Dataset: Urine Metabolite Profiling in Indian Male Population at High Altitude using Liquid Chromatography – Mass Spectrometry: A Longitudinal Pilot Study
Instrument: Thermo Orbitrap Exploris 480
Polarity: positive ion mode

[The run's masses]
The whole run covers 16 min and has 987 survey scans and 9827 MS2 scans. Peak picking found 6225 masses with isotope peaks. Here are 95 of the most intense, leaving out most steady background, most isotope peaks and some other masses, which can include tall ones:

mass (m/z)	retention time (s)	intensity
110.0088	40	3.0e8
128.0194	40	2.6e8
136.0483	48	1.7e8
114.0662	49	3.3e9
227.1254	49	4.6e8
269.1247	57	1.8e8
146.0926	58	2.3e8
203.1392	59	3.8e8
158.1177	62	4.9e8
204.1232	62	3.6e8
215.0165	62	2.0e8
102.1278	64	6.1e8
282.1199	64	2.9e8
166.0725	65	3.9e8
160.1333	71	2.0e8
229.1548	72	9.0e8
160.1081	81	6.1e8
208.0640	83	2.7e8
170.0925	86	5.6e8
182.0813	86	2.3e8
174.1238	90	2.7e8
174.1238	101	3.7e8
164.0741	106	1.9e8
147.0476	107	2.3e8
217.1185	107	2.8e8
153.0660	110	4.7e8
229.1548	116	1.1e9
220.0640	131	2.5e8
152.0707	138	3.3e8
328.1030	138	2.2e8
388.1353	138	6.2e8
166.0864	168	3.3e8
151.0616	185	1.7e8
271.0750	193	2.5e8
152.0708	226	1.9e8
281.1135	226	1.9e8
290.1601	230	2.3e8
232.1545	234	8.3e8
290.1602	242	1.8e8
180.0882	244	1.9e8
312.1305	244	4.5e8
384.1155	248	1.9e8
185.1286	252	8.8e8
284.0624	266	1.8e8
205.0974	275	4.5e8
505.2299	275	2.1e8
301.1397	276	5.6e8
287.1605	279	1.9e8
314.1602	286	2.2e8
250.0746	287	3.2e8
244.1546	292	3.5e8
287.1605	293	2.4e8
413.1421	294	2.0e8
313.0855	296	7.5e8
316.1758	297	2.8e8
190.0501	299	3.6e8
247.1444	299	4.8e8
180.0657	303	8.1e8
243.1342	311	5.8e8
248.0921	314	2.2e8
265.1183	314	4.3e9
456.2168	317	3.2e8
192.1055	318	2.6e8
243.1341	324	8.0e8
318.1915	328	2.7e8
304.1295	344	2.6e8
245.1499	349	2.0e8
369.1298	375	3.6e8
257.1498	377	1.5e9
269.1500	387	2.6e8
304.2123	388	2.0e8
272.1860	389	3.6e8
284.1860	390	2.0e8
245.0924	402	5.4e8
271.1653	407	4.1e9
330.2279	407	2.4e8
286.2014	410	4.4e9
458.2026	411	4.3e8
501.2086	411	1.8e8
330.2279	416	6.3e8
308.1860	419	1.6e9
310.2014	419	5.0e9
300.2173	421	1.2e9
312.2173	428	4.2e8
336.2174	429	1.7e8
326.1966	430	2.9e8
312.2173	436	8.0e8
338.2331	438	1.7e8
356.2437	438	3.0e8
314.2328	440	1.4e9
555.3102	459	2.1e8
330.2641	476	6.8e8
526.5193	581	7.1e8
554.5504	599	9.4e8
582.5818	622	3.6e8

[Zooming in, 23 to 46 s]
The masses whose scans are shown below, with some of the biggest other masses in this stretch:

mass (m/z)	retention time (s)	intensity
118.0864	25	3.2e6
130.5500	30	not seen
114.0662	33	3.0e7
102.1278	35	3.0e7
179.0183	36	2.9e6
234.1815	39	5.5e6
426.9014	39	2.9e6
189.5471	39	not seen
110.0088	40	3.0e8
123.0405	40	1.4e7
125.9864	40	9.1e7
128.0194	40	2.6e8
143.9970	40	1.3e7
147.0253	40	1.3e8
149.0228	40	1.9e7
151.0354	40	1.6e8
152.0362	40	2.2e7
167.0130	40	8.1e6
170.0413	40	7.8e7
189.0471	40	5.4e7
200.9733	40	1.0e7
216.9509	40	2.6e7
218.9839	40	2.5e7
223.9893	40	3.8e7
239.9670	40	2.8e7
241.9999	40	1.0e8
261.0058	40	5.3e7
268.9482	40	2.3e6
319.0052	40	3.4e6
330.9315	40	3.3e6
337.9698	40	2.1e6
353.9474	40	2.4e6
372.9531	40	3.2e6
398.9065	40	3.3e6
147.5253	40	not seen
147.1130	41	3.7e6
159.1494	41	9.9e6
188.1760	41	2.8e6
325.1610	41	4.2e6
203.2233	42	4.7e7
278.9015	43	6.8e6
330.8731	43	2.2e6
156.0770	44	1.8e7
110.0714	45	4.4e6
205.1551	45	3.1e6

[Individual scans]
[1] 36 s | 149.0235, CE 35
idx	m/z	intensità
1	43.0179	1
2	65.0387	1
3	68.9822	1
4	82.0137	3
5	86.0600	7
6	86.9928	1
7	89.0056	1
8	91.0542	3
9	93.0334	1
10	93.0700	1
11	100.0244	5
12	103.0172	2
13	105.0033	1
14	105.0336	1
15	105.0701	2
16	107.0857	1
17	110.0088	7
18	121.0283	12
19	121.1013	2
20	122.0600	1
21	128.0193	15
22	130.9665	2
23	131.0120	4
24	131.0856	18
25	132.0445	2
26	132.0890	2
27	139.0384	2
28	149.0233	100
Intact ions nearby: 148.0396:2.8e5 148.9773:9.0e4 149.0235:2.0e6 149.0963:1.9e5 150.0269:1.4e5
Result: Best ion formula, uncertain: C8H5O3+.

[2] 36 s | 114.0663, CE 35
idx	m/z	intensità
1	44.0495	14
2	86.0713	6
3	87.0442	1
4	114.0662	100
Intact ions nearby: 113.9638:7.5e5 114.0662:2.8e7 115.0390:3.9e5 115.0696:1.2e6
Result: Likely formula C4H7N3O ([M+H]+, ion C4H8N3O+). Confidence 0.78.
Assigned peaks: 114.0662 C4H8N3O+ (precursor); 86.0713 C3H8N3+ (CO lost); 44.0495 C2H6N+ (C2H2N2O lost)
Candidates for C4H7N3O [M+H]+, with the chance of each: Creatinine, CN1CC(=O)NC1=N, p=0.30; none of these, p=0.70

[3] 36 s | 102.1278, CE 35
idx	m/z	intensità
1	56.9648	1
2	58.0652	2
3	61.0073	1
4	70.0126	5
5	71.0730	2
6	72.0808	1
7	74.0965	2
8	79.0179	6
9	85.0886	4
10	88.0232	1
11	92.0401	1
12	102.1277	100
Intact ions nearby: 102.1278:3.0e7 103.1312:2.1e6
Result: Composition C6H16N+; not identified further.

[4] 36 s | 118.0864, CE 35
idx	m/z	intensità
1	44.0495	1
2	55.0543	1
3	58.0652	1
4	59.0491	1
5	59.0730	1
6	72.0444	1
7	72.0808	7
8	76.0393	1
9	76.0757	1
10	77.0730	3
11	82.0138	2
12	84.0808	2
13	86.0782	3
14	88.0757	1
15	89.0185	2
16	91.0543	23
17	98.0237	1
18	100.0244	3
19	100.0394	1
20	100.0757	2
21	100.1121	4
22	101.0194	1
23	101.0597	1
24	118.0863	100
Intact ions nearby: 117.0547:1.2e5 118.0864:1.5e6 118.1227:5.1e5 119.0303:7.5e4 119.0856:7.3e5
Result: Composition C5H12NO2+; not identified further.

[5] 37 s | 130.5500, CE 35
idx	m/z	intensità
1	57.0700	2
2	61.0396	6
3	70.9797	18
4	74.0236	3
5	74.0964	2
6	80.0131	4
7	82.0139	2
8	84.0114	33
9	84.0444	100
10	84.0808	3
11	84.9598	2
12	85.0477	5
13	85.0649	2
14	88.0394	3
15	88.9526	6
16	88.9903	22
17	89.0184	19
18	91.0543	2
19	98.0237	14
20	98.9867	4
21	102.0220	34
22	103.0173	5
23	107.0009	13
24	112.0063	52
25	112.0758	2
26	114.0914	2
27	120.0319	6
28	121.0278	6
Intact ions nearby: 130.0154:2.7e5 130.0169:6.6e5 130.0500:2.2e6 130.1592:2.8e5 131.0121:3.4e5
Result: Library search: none. Formula: undetermined.

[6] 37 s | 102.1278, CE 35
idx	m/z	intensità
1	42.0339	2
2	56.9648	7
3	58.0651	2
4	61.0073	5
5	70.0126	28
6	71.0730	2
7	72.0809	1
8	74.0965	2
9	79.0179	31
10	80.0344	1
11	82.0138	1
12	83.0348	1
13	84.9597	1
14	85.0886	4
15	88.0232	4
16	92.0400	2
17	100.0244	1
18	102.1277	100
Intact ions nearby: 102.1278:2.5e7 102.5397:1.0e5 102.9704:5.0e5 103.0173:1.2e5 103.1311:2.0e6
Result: Composition C6H16N+; not identified further. This scan alone may not settle the call.

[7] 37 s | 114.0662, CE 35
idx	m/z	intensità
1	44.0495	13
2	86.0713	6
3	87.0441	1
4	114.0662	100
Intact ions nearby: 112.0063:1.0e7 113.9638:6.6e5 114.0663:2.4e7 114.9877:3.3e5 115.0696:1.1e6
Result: Likely formula C4H7N3O ([M+H]+, ion C4H8N3O+). Confidence 0.79.
Assigned peaks: 114.0662 C4H8N3O+ (precursor); 86.0713 C3H8N3+ (CO lost); 44.0495 C2H6N+ (C2H2N2O lost)
Candidates for C4H7N3O [M+H]+, with the chance of each: Creatinine, CN1CC(=O)NC1=N, p=0.30; none of these, p=0.70

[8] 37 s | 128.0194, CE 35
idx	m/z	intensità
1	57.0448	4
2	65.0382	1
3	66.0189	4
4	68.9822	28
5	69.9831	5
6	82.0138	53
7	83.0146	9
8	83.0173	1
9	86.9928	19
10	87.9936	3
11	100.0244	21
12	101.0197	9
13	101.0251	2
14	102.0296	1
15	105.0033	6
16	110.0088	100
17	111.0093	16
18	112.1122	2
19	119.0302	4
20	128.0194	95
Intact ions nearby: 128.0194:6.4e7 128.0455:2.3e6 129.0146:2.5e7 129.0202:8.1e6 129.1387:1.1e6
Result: Likely magnesium adduct ion: MgC3H6NO3+. Confidence 0.56.

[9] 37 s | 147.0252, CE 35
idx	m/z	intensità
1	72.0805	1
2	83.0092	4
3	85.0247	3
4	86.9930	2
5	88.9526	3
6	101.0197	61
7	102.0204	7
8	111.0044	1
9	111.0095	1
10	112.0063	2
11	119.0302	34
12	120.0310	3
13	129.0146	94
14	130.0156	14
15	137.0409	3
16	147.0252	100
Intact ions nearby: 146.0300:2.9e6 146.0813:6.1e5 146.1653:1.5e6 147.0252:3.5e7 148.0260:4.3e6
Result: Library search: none. Formula: undetermined. Mass differences fit H2O to 129.0146, CO to 119.0302, CH2O2 to 101.0197.

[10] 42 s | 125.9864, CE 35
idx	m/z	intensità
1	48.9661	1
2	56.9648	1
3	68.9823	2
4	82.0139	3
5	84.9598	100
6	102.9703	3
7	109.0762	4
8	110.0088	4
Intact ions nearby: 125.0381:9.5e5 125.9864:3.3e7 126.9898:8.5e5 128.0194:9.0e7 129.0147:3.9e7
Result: Likely inorganic or metal-containing ion. This scan alone may not settle the call. Confidence 0.78.

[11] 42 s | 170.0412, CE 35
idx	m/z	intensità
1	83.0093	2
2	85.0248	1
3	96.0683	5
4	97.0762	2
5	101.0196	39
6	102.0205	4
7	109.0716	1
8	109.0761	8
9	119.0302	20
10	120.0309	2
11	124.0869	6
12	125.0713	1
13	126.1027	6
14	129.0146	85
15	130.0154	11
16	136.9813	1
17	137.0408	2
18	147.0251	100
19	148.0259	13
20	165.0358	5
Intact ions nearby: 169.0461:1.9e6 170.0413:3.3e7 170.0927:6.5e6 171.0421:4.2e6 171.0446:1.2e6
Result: Likely magnesium adduct ion: MgC4H8N3O3+. Confidence 0.78.

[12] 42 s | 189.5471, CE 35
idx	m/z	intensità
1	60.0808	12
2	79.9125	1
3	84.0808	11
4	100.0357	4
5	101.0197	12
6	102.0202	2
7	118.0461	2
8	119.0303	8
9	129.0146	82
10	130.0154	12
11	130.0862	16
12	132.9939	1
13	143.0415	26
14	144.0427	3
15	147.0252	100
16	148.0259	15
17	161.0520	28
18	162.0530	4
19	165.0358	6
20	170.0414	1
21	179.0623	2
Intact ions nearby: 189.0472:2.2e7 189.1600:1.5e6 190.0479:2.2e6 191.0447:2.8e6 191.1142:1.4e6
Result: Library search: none. Formula: undetermined.

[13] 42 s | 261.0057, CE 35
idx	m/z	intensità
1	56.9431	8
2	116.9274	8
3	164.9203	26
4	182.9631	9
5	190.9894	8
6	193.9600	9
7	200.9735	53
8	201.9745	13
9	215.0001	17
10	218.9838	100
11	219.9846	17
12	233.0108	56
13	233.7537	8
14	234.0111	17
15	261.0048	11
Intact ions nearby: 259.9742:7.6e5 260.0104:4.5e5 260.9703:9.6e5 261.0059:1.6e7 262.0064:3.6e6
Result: Likely inorganic or metal-containing ion. This scan alone may not settle the call. Confidence 0.78.

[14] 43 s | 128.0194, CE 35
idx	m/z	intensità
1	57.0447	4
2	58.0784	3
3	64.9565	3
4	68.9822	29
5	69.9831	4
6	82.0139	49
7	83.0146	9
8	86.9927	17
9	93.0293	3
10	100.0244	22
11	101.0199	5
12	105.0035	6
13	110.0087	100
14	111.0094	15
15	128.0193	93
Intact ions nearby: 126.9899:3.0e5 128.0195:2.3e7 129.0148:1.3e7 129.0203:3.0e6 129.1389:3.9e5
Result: Likely magnesium adduct ion: MgC3H6NO3+. Confidence 0.56.

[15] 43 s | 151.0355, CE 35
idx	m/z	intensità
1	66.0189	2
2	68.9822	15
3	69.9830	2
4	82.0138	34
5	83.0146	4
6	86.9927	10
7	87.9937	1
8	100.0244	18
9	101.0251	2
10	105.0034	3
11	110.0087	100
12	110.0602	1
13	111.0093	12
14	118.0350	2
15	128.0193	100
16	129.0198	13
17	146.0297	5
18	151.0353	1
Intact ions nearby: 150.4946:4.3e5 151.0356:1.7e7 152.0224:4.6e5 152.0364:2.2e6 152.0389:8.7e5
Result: Likely magnesium adduct ion: MgC5H7N2O2+. Confidence 0.56.

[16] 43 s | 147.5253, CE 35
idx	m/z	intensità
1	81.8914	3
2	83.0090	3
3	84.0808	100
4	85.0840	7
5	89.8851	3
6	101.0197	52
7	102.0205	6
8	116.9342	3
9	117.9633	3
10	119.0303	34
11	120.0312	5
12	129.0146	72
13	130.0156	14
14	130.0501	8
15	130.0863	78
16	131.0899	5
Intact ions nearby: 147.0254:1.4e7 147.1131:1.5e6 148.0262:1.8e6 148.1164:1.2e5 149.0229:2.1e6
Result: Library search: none. Formula: undetermined.

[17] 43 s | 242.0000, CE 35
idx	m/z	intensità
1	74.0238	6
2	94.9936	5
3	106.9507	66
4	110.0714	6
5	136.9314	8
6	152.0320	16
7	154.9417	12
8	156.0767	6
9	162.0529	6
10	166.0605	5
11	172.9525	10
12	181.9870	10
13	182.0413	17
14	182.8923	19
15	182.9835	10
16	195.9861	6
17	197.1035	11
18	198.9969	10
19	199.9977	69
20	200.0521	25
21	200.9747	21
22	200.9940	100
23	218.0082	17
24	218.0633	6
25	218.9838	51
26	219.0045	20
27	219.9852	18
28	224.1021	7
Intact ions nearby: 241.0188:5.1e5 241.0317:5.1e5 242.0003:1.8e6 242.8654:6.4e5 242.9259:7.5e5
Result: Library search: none. Formula: undetermined.

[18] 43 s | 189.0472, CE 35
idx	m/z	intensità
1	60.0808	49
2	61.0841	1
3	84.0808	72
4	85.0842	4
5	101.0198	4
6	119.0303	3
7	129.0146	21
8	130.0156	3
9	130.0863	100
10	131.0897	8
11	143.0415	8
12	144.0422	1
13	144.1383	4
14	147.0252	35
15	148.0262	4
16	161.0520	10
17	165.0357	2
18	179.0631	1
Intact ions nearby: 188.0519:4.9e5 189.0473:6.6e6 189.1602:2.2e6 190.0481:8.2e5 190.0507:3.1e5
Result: Likely magnesium adduct ion: MgC3H9N4O4+. This scan alone may not settle the call. Confidence 0.69.

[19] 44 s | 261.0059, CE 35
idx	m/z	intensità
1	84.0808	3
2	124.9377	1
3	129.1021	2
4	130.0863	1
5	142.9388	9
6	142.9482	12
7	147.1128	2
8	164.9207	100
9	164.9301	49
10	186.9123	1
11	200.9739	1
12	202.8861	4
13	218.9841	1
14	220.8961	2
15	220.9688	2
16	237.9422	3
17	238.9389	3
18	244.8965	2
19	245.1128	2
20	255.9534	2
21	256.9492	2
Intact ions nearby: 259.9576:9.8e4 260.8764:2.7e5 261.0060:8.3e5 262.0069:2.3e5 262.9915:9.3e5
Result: Likely inorganic or metal-containing ion. Confidence 0.80.

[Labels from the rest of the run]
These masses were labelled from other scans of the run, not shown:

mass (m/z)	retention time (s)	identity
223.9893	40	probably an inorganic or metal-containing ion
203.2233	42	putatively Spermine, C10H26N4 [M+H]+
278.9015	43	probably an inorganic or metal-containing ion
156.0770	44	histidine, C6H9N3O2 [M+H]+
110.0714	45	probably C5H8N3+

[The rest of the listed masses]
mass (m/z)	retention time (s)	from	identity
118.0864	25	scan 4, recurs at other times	probably C5H12NO2+ (perhaps background, or a peak's tail)
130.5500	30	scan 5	unlabelled
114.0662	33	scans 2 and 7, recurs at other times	probably C4H7N3O [M+H]+ (perhaps background, or a peak's tail)
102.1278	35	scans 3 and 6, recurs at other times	probably C6H16N+ (perhaps background, or a peak's tail)
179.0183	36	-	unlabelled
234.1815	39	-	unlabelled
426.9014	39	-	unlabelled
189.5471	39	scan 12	unlabelled
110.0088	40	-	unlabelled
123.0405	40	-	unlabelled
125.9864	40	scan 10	probably an inorganic or metal-containing ion
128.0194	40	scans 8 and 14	probably a magnesium adduct ion
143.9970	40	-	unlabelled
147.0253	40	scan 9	unlabelled
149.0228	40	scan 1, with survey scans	probably an isotope peak of 147.0253, and not the ion that its scan alone suggests
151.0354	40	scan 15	probably a magnesium adduct ion
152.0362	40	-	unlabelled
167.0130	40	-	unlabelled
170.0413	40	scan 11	probably a magnesium adduct ion
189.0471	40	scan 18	probably a magnesium adduct ion
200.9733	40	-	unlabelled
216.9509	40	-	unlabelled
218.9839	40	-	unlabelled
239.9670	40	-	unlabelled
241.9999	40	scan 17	unlabelled
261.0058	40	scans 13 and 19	probably an inorganic or metal-containing ion
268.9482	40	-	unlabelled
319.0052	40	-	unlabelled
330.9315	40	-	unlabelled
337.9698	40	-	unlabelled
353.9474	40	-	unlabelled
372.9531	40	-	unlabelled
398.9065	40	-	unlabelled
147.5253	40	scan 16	unlabelled
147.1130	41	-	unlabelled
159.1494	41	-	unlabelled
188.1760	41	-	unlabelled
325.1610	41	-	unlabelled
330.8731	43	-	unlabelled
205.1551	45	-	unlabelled